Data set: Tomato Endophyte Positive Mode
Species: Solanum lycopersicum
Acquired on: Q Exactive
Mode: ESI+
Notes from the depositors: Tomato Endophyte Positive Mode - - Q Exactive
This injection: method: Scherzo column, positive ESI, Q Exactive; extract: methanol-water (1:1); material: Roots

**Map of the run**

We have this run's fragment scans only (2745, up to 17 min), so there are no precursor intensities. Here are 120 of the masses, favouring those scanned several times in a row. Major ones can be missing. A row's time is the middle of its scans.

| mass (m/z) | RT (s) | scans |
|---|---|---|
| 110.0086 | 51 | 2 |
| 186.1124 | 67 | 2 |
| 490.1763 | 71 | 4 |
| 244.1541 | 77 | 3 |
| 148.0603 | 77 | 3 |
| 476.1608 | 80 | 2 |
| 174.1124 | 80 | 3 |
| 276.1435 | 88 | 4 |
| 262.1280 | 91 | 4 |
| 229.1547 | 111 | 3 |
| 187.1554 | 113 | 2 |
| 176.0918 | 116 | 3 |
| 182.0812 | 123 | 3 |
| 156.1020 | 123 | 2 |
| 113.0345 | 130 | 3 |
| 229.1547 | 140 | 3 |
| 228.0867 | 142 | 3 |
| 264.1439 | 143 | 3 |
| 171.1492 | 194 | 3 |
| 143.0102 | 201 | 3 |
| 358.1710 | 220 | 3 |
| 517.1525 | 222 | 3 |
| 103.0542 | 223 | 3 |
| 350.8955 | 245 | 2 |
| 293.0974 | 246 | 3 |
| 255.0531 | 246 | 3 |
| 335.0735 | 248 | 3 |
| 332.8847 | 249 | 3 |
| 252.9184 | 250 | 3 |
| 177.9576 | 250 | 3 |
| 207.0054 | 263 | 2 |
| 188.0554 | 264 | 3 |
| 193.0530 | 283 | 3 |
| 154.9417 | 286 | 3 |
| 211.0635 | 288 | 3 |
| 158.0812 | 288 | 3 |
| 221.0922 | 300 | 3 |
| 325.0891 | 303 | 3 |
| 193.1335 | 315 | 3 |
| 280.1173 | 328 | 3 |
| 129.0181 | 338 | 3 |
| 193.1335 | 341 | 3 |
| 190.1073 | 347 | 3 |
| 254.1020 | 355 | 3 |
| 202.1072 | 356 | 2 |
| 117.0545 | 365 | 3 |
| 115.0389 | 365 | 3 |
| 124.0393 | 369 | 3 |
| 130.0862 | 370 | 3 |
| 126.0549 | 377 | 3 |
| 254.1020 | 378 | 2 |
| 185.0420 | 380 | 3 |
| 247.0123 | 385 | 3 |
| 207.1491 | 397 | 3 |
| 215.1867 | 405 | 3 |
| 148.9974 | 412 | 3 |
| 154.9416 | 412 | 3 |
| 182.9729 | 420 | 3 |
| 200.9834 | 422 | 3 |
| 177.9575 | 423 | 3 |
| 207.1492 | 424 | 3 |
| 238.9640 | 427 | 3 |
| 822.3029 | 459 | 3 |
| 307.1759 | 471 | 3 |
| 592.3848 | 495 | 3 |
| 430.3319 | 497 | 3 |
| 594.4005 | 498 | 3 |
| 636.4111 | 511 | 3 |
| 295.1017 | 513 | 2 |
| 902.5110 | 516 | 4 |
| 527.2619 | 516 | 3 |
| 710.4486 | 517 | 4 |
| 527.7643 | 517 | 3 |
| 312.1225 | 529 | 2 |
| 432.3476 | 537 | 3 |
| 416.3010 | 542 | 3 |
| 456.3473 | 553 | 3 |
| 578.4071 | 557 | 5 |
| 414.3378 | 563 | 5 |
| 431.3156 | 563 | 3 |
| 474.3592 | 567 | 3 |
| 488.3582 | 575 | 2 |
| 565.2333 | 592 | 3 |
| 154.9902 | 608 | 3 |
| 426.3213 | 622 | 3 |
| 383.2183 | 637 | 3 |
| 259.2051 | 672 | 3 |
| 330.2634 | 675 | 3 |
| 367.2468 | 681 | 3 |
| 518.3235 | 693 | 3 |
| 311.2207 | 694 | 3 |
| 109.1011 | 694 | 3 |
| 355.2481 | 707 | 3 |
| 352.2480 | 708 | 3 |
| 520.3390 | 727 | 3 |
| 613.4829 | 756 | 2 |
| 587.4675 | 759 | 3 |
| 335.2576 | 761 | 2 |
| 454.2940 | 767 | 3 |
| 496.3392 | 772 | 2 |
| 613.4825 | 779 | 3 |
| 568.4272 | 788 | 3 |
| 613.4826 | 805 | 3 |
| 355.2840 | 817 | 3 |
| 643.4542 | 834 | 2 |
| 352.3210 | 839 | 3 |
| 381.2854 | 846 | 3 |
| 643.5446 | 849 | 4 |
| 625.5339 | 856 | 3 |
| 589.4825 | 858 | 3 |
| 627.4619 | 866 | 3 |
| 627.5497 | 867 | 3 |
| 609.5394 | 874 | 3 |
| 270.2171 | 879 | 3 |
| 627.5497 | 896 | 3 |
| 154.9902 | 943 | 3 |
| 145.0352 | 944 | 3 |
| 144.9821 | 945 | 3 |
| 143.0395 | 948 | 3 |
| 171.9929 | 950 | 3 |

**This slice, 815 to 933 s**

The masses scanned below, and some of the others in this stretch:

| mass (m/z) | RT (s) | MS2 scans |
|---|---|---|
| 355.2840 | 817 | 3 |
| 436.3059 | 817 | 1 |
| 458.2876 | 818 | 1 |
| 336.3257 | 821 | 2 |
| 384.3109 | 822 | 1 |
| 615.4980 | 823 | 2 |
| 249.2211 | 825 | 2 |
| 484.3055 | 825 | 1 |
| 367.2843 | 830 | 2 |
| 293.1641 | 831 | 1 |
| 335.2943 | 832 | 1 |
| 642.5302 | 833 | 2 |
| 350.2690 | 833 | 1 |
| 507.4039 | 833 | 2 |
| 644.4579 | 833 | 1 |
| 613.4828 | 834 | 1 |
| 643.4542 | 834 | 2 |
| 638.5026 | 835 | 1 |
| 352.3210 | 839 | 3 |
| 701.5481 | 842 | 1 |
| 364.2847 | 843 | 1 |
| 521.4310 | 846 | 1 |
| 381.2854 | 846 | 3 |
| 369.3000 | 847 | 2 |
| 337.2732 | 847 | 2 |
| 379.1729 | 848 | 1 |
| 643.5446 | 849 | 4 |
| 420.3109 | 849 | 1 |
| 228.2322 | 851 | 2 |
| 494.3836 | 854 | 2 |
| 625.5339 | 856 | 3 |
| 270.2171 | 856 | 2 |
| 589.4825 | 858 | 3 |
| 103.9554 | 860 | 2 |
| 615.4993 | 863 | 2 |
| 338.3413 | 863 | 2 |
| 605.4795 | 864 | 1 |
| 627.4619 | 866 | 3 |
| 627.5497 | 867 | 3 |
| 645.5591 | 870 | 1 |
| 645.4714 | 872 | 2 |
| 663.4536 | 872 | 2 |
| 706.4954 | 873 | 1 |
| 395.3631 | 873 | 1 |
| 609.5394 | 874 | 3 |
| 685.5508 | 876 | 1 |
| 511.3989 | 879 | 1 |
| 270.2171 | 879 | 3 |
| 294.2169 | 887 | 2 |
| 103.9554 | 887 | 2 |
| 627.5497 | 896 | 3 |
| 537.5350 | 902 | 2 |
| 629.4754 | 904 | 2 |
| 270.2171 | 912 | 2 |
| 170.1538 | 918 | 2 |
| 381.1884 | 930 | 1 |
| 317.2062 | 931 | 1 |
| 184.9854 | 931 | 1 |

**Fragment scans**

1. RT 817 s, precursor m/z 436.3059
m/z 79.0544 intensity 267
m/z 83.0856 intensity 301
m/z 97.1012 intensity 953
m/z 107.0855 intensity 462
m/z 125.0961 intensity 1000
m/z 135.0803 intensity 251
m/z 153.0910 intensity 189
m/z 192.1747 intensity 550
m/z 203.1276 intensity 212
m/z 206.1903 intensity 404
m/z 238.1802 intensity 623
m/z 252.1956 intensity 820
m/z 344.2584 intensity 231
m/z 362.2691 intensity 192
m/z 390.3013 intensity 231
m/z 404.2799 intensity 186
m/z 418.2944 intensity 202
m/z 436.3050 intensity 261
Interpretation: Ion formula C25H42NO5+; adduct and structure open.
Annotated peaks: 436.3050 C25H42NO5+ (precursor); 418.2944 C25H40NO4+ (H2O lost); 404.2799 C24H38NO4+ (CH4O lost); 390.3013 C24H40NO3+ (CH2O2 lost); 362.2691 C22H36NO3+ (C3H6O2 lost); 344.2584 C22H34NO2+ (C3H8O3 lost); 252.1956 C15H26NO2+; 238.1802 C14H24NO2+; 206.1903 C14H24N+; 203.1276 C10H19O4+; 192.1747 C13H22N+; 153.0910 C9H13O2+; 135.0803 C9H11O+; 125.0961 C8H13O+; 107.0855 C8H11+; 97.1012 C7H13+; 83.0856 C6H11+; 79.0544 C6H7+

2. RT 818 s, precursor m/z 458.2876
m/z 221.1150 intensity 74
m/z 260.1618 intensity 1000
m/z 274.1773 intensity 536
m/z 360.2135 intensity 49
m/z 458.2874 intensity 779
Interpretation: Likely formula C25H41NO5 ([M+Na]+, ion C25H41NNaO5+). Another ion of the same compound would help confirm this.
Annotated peaks: 458.2874 C25H41NNaO5+ (precursor); 360.2135 C19H31NNaO4+ (C6H10O lost); 274.1773 C15H25NNaO2+; 260.1618 C14H23NNaO2+; 221.1150 C11H18NaO3+

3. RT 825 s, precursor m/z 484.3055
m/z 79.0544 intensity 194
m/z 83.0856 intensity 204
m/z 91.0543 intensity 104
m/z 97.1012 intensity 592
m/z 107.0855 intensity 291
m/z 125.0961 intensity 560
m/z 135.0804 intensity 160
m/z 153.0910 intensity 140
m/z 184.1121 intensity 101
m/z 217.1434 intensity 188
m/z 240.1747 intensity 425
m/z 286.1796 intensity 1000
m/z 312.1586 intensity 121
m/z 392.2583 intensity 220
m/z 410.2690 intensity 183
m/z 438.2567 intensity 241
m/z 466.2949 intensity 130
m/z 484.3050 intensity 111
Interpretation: Ion formula C29H42NO5+; adduct and structure open.
Annotated peaks: 484.3050 C29H42NO5+ (precursor); 466.2949 C29H40NO4+ (H2O lost); 410.2690 C26H36NO3+ (C3H6O2 lost); 392.2583 C26H34NO2+ (C3H8O3 lost); 312.1586 C19H22NO3+; 286.1796 C18H24NO2+; 240.1747 C17H22N+; 217.1434 C11H21O4+; 184.1121 C13H14N+; 153.0910 C9H13O2+; 135.0804 C9H11O+; 125.0961 C8H13O+; 107.0855 C8H11+; 97.1012 C7H13+; 91.0543 C7H7+; 83.0856 C6H11+; 79.0544 C6H7+

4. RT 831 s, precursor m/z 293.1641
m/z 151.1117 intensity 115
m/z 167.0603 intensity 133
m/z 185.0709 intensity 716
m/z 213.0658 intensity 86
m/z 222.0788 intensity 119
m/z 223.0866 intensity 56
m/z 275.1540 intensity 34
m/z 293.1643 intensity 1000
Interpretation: Ion formula C19H21N2O+; adduct and structure open.
Annotated peaks: 293.1643 C19H21N2O+ (precursor); 275.1540 C19H19N2+ (H2O lost); 223.0866 C14H11N2O+ (C5H10 lost); 222.0788 C14H10N2O+•; 185.0709 C11H9N2O+; 167.0603 C11H7N2+; 151.1117 C10H15O+

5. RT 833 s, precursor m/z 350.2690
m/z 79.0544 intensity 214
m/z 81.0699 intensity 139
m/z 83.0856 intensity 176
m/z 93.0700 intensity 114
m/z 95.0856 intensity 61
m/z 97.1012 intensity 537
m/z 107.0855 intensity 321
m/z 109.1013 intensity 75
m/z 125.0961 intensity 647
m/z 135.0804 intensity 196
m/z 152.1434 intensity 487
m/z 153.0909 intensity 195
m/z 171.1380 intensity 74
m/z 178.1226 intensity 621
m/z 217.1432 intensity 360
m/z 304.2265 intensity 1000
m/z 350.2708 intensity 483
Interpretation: Likely formula C21H35NO3 ([M+H]+, ion C21H36NO3+).
Annotated peaks: 350.2708 C21H36NO3+ (precursor); 304.2265 C19H30NO2+ (C2H6O lost); 178.1226 C11H16NO+; 171.1380 C10H19O2+; 153.0909 C9H13O2+; 152.1434 C10H18N+; 135.0804 C9H11O+; 125.0961 C8H13O+; 109.1013 C8H13+; 107.0855 C8H11+; 97.1012 C7H13+; 95.0856 C7H11+; 93.0700 C7H9+; 83.0856 C6H11+; 81.0699 C6H9+; 79.0544 C6H7+

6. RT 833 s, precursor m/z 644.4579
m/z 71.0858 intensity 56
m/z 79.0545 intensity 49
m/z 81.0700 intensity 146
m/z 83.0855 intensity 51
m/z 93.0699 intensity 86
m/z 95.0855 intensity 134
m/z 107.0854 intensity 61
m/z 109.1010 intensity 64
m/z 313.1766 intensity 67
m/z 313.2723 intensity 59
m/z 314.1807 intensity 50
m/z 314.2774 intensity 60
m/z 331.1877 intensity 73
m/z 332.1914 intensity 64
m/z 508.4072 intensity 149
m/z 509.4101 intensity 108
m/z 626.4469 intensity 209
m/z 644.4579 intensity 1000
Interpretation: Precursor loses H2O to 626.4469. Fragments with one fitting formula: 109.1010 C8H13+, 107.0854 C8H11+, 95.0855 C7H11+, 93.0699 C7H9+, 83.0855 C6H11+, 81.0700 C6H9+, 79.0545 C6H7+, 71.0858 C5H11+.

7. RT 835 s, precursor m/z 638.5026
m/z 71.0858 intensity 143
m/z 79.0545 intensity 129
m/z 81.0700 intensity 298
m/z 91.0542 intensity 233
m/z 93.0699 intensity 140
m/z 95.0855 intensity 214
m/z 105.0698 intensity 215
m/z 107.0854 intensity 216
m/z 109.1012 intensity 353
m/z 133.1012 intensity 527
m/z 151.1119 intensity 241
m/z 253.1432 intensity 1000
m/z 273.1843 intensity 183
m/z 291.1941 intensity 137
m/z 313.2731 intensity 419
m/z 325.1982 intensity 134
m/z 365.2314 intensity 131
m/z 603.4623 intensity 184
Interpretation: Likely formula C37H64O7 ([M+NH4]+, ion C37H68NO7+).
Annotated peaks: 603.4623 C37H63O6+ (H2O + NH3 lost); 365.2314 C21H33O5+; 313.2731 C19H37O3+; 291.1941 C18H27O3+; 273.1843 C18H25O2+; 253.1432 C14H21O4+; 151.1119 C10H15O+; 133.1012 C10H13+; 109.1012 C8H13+; 107.0854 C8H11+; 105.0698 C8H9+; 95.0855 C7H11+; 93.0699 C7H9+; 91.0542 C7H7+; 81.0700 C6H9+; 79.0545 C6H7+; 71.0858 C5H11+

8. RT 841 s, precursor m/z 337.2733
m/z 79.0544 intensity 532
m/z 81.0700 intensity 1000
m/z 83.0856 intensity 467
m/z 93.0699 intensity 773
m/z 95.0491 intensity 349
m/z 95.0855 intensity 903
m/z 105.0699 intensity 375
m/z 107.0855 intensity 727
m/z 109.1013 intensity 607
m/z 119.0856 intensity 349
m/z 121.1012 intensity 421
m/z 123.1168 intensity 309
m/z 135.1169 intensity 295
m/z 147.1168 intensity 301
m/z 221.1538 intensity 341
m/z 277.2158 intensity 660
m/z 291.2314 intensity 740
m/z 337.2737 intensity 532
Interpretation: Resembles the [M+H]+ spectrum of FA 18:3;O (m/z 295.2268); the precursor differs by +C3H6. Formula C21H36O3, [M+H]+. Suggests C3H6 more (longer chain). The scaffold is a hypothesis.
Annotated peaks: 337.2737 C21H37O3+ (precursor); 277.2158 C18H29O2+ (C3H8O lost); 147.1168 C11H15+; 135.1169 C10H15+; 123.1168 C9H15+; 121.1012 C9H13+; 119.0856 C9H11+; 109.1013 C8H13+; 107.0855 C8H11+; 105.0699 C8H9+; 95.0855 C7H11+; 95.0491 C6H7O+; 93.0699 C7H9+; 83.0856 C6H11+; 81.0700 C6H9+; 79.0544 C6H7+

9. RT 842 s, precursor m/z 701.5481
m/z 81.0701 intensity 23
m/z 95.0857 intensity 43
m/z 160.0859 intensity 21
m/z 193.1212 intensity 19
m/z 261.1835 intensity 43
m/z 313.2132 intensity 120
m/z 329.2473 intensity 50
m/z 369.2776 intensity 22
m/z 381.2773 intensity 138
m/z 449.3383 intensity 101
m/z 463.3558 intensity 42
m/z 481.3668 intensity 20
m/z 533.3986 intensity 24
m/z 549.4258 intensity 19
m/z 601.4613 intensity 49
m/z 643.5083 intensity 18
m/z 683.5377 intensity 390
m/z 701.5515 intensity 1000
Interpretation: Precursor loses H2O to 683.5377. Fragments with one fitting formula: 95.0857 C7H11+, 81.0701 C6H9+. Candidate ion formulas, none certain: C45H74NaO4+ 0.30.

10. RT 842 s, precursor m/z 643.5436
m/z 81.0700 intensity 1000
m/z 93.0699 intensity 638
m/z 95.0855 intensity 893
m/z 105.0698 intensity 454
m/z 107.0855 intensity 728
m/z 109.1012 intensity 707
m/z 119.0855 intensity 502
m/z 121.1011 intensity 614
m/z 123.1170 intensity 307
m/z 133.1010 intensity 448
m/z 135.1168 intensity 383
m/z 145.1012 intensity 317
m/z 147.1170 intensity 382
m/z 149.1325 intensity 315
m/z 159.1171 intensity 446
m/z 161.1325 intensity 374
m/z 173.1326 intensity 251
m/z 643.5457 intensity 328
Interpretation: Candidate ion formulas, none certain: C45H71O2+ 0.89. Assuming C45H71O2+: assigned ions: 173.1326 C13H17+, 161.1325 C12H17+, 159.1171 C12H15+, 149.1325 C11H17+, 147.1170 C11H15+, 145.1012 C11H13+, 135.1168 C10H15+, 133.1010 C10H13+, 123.1170 C9H15+, 121.1011 C9H13+, 119.0855 C9H11+, 109.1012 C8H13+, 107.0855 C8H11+, 105.0698 C8H9+, 95.0855 C7H11+, 93.0699 C7H9+, 81.0700 C6H9+.

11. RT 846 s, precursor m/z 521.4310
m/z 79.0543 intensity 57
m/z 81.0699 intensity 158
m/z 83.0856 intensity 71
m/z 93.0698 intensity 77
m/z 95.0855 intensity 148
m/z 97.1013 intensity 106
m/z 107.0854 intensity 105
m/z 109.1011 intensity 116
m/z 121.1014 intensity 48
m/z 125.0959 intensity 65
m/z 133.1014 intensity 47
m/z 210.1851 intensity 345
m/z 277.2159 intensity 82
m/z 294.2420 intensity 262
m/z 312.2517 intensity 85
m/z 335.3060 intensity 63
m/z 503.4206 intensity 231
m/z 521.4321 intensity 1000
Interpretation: Likely formula C31H56N2O4 ([M+H]+, ion C31H57N2O4+).
Annotated peaks: 521.4321 C31H57N2O4+ (precursor); 503.4206 C31H55N2O3+ (H2O lost); 335.3060 C21H39N2O+; 312.2517 C18H34NO3+; 294.2420 C18H32NO2+; 277.2159 C18H29O2+; 210.1851 C13H24NO+; 133.1014 C10H13+; 125.0959 C8H13O+; 121.1014 C9H13+; 109.1011 C8H13+; 107.0854 C8H11+; 97.1013 C7H13+; 95.0855 C7H11+; 93.0698 C7H9+; 83.0856 C6H11+; 81.0699 C6H9+; 79.0543 C6H7+

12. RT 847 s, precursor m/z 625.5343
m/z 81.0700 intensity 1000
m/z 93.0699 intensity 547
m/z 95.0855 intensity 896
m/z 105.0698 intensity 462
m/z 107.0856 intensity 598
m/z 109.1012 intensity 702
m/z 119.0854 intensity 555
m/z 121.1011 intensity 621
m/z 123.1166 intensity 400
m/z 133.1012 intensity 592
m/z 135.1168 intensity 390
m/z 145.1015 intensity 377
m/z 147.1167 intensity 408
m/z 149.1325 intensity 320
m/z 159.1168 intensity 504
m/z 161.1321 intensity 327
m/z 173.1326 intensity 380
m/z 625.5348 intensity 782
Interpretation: Tentative composition C45H69O+.
Annotated peaks: 625.5348 C45H69O+ (precursor); 173.1326 C13H17+; 161.1321 C12H17+; 159.1168 C12H15+; 149.1325 C11H17+; 147.1167 C11H15+; 145.1015 C11H13+; 135.1168 C10H15+; 133.1012 C10H13+; 123.1166 C9H15+; 121.1011 C9H13+; 119.0854 C9H11+; 109.1012 C8H13+; 107.0856 C8H11+; 105.0698 C8H9+; 95.0855 C7H11+; 93.0699 C7H9+; 81.0700 C6H9+

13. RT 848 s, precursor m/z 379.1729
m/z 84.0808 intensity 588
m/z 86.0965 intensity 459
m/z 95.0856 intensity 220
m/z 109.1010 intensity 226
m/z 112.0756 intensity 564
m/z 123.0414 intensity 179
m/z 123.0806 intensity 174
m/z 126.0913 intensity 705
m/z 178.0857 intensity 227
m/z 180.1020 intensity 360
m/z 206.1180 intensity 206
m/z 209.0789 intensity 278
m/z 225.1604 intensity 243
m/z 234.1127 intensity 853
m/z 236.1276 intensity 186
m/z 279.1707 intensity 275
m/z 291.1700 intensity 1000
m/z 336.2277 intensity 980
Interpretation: Fragments with one fitting formula: 126.0913 C7H12NO+, 123.0806 C8H11O+, 109.1010 C8H13+, 95.0856 C7H11+, 86.0965 C5H12N+, 84.0808 C5H10N+.

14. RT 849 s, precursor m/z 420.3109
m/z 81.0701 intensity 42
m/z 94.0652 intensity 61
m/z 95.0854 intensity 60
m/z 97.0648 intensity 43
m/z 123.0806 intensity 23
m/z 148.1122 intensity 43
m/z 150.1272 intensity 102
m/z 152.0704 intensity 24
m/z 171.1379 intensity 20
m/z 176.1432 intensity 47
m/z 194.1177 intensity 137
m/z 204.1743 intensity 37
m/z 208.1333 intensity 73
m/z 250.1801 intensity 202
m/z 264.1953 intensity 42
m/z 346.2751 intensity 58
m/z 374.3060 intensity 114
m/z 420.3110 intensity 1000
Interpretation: Ion formula C25H42NO4+; adduct and structure open.
Annotated peaks: 420.3110 C25H42NO4+ (precursor); 374.3060 C24H40NO2+ (CH2O2 lost); 346.2751 C22H36NO2+ (C3H6O2 lost); 264.1953 C16H26NO2+; 250.1801 C15H24NO2+; 208.1333 C12H18NO2+; 204.1743 C14H22N+; 194.1177 C11H16NO2+; 176.1432 C12H18N+; 171.1379 C10H19O2+; 152.0704 C8H10NO2+; 150.1272 C10H16N+; 148.1122 C10H14N+; 123.0806 C8H11O+; 97.0648 C6H9O+; 95.0854 C7H11+; 94.0652 C6H8N+; 81.0701 C6H9+

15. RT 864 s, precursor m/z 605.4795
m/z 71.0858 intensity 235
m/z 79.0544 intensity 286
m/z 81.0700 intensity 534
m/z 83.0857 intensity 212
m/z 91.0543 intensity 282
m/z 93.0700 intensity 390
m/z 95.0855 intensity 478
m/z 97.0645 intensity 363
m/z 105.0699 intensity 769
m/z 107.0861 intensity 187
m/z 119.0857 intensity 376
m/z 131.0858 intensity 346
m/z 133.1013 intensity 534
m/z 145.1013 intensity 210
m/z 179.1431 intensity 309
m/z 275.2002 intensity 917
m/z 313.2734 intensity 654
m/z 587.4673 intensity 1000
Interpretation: Ion formula C37H65O6+; adduct and structure open.
Annotated peaks: 587.4673 C37H63O5+ (H2O lost); 313.2734 C19H37O3+; 275.2002 C18H27O2+; 179.1431 C12H19O+; 145.1013 C11H13+; 133.1013 C10H13+; 131.0858 C10H11+; 119.0857 C9H11+; 107.0861 C8H11+; 105.0699 C8H9+; 97.0645 C6H9O+; 95.0855 C7H11+; 93.0700 C7H9+; 91.0543 C7H7+; 83.0857 C6H11+; 81.0700 C6H9+; 79.0544 C6H7+; 71.0858 C5H11+

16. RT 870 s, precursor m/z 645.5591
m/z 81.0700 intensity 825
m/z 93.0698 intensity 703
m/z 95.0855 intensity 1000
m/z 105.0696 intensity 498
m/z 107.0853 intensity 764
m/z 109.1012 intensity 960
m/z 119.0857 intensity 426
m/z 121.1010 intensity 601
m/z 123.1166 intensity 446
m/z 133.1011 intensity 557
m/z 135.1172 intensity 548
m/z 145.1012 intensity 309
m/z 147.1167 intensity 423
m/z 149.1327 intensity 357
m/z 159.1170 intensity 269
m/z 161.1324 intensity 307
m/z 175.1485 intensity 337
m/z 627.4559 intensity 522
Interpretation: Level 4: C45H73O2+.
Annotated peaks: 175.1485 C13H19+; 161.1324 C12H17+; 159.1170 C12H15+; 149.1327 C11H17+; 147.1167 C11H15+; 145.1012 C11H13+; 135.1172 C10H15+; 133.1011 C10H13+; 123.1166 C9H15+; 121.1010 C9H13+; 119.0857 C9H11+; 109.1012 C8H13+; 107.0853 C8H11+; 105.0696 C8H9+; 95.0855 C7H11+; 93.0698 C7H9+; 81.0700 C6H9+

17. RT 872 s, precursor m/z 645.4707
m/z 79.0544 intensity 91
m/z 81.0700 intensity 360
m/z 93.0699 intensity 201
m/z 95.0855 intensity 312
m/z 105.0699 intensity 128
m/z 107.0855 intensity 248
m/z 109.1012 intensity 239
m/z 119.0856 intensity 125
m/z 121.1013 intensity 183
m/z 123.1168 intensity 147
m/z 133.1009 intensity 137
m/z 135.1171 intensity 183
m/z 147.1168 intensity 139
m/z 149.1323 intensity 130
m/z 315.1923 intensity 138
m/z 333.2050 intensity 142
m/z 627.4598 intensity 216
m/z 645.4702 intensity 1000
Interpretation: Likely formula C37H66O7 ([M+Na]+, ion C37H66NaO7+).
Annotated peaks: 645.4702 C37H66NaO7+ (precursor); 627.4598 C37H64NaO6+ (H2O lost); 315.1923 C18H28NaO3+; 149.1323 C11H17+; 147.1168 C11H15+; 135.1171 C10H15+; 133.1009 C10H13+; 123.1168 C9H15+; 121.1013 C9H13+; 119.0856 C9H11+; 109.1012 C8H13+; 107.0855 C8H11+; 105.0699 C8H9+; 95.0855 C7H11+; 93.0699 C7H9+; 81.0700 C6H9+; 79.0544 C6H7+
Ranked candidates for C37H66O7 [M+Na]+: Bullatacin, CCCCCCCCCCC(O)C1CCC(C2CCC(C(O)CCCCCCCCCCC(O)CC3=CC(C)OC3=O)O2)O1, p=0.08; Squamostatin-D, CCCCCCCCCCC(O)C1CCC(C(O)CCC(O)C2CCC(CCCCCCCCCC3=CC(C)OC3=O)O2)O1, p=0.07; Bullatacinone, CCCCCCCCCCC(O)C1CCC(C2CCC(C(O)CCCCCCCCCCC3CC(CC(C)=O)C(=O)O3)O2)O1, p=0.05; CCCCCCCCCCCCC(O)C1CCC(C(O)CC(O)CCCCCCCCCC(=O)CCC2=CC(C)OC2=O)O1, p=0.05; 4-Deoxygigantecin, CCCCCCCCCCCCC(O)C1CCC(C(O)CCC(O)C2CCC(CCCCCCCC3=CC(C)OC3=O)O2)O1, p=0.05; none of these, p=0.70

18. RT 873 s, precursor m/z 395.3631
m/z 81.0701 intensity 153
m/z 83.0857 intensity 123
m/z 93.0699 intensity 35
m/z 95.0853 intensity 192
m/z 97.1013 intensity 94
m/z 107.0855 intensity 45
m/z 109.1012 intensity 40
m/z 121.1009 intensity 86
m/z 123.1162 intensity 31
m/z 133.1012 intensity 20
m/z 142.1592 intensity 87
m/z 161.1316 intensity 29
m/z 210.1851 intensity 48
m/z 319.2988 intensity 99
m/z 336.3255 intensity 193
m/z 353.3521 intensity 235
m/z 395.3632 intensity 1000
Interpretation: Ion formula C24H47N2O2+; adduct and structure open.
Annotated peaks: 395.3632 C24H47N2O2+ (precursor); 353.3521 C22H45N2O+ (C2H2O lost); 336.3255 C22H42NO+ (C2H5NO lost); 319.2988 C22H39O+ (C2H8N2O lost); 210.1851 C13H24NO+; 161.1316 C12H17+; 142.1592 C9H20N+; 133.1012 C10H13+; 123.1162 C9H15+; 121.1009 C9H13+; 109.1012 C8H13+; 107.0855 C8H11+; 97.1013 C7H13+; 95.0853 C7H11+; 93.0699 C7H9+; 83.0857 C6H11+; 81.0701 C6H9+

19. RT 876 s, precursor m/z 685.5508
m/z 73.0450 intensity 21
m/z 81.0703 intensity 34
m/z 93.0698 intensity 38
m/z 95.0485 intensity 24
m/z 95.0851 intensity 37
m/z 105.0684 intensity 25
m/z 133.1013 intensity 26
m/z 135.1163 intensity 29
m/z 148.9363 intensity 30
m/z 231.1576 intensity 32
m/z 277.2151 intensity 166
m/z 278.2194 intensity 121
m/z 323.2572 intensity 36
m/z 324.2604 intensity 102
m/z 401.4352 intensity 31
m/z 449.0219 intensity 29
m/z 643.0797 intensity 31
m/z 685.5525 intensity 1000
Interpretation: Fragments with one fitting formula: 135.1163 C10H15+, 133.1013 C10H13+, 95.0851 C7H11+, 93.0698 C7H9+, 81.0703 C6H9+.

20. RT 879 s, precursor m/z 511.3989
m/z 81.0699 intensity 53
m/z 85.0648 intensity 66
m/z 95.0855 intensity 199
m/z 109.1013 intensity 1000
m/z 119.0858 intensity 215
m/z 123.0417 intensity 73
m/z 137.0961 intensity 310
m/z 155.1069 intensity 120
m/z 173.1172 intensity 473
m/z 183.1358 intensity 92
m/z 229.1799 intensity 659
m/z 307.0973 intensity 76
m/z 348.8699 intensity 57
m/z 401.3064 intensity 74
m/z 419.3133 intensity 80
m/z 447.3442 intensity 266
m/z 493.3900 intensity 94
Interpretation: Tentative composition C30H55O6+.
Annotated peaks: 493.3900 C30H53O5+ (H2O lost); 229.1799 C13H25O3+; 173.1172 C9H17O3+; 155.1069 C9H15O2+; 137.0961 C9H13O+; 119.0858 C9H11+; 109.1013 C8H13+; 95.0855 C7H11+; 85.0648 C5H9O+; 81.0699 C6H9+

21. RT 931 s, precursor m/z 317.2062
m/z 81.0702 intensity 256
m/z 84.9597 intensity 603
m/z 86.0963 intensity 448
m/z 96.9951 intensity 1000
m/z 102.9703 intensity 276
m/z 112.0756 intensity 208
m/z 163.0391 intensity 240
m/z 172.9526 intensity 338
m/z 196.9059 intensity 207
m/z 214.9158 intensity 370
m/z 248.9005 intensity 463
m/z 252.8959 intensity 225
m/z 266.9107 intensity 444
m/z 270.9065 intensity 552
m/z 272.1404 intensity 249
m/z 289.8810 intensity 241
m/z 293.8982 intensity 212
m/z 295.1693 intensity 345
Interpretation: Fragments with one fitting formula: 86.0963 C5H12N+, 81.0702 C6H9+.

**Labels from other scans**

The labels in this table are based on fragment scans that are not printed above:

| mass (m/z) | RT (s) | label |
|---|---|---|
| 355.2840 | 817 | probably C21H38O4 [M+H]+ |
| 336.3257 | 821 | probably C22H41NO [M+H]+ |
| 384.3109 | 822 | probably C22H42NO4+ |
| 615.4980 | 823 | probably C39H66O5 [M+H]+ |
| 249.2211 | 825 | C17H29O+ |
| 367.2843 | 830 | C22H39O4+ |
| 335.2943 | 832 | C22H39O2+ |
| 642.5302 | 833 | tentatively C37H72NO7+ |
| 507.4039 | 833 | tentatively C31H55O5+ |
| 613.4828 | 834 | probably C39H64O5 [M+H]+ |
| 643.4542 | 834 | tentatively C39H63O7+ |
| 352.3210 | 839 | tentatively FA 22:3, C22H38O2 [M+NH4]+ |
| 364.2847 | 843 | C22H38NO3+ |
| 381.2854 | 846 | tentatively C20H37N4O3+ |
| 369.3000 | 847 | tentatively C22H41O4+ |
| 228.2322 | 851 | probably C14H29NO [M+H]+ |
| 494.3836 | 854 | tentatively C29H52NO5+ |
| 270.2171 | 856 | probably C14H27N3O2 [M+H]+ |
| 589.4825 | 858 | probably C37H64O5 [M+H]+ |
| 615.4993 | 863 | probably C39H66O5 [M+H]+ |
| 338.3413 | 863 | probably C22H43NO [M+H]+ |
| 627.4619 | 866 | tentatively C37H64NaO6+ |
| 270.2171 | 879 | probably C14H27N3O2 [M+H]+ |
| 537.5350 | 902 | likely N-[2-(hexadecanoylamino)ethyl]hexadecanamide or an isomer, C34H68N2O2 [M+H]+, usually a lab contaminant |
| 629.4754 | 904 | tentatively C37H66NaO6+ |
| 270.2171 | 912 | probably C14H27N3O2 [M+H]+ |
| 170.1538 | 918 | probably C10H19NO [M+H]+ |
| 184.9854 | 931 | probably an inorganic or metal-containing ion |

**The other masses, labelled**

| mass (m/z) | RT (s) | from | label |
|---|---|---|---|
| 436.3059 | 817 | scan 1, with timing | probably [M+H]+ of the molecule that gives 458.2876 (C25H41NO5) |
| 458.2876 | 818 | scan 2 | probably C25H41NO5 [M+Na]+ |
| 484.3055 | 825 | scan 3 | C29H42NO5+ |
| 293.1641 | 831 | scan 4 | C19H21N2O+ |
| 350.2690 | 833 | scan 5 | probably C21H35NO3 [M+H]+ |
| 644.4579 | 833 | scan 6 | not assigned |
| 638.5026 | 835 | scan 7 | probably C37H64O7 [M+NH4]+ |
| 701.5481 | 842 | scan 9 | not assigned |
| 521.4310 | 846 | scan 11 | probably C31H56N2O4 [M+H]+ |
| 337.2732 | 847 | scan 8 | probably C21H36O3 [M+H]+ |
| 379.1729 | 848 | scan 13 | not assigned |
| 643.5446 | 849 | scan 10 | not assigned |
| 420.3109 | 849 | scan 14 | C25H42NO4+ |
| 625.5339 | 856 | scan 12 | tentatively C45H69O+ |
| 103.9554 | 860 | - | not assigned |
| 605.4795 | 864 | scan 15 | C37H65O6+ |
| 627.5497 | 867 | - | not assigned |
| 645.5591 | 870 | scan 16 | C45H73O2+ |
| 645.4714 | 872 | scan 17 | probably C37H66O7 [M+Na]+ |
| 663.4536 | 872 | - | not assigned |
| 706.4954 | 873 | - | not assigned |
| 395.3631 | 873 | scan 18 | C24H47N2O2+ |
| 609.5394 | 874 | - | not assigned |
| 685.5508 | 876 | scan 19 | not assigned |
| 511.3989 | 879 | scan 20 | tentatively C30H55O6+ |
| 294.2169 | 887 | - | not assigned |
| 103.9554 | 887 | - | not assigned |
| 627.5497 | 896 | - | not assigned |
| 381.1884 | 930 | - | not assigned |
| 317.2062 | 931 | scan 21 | not assigned |

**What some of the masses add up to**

- At 818 s, 2 masses probably come from one molecule, C25H41NO5: 458.2876 [M+Na]+ and 436.3059 [M+H]+.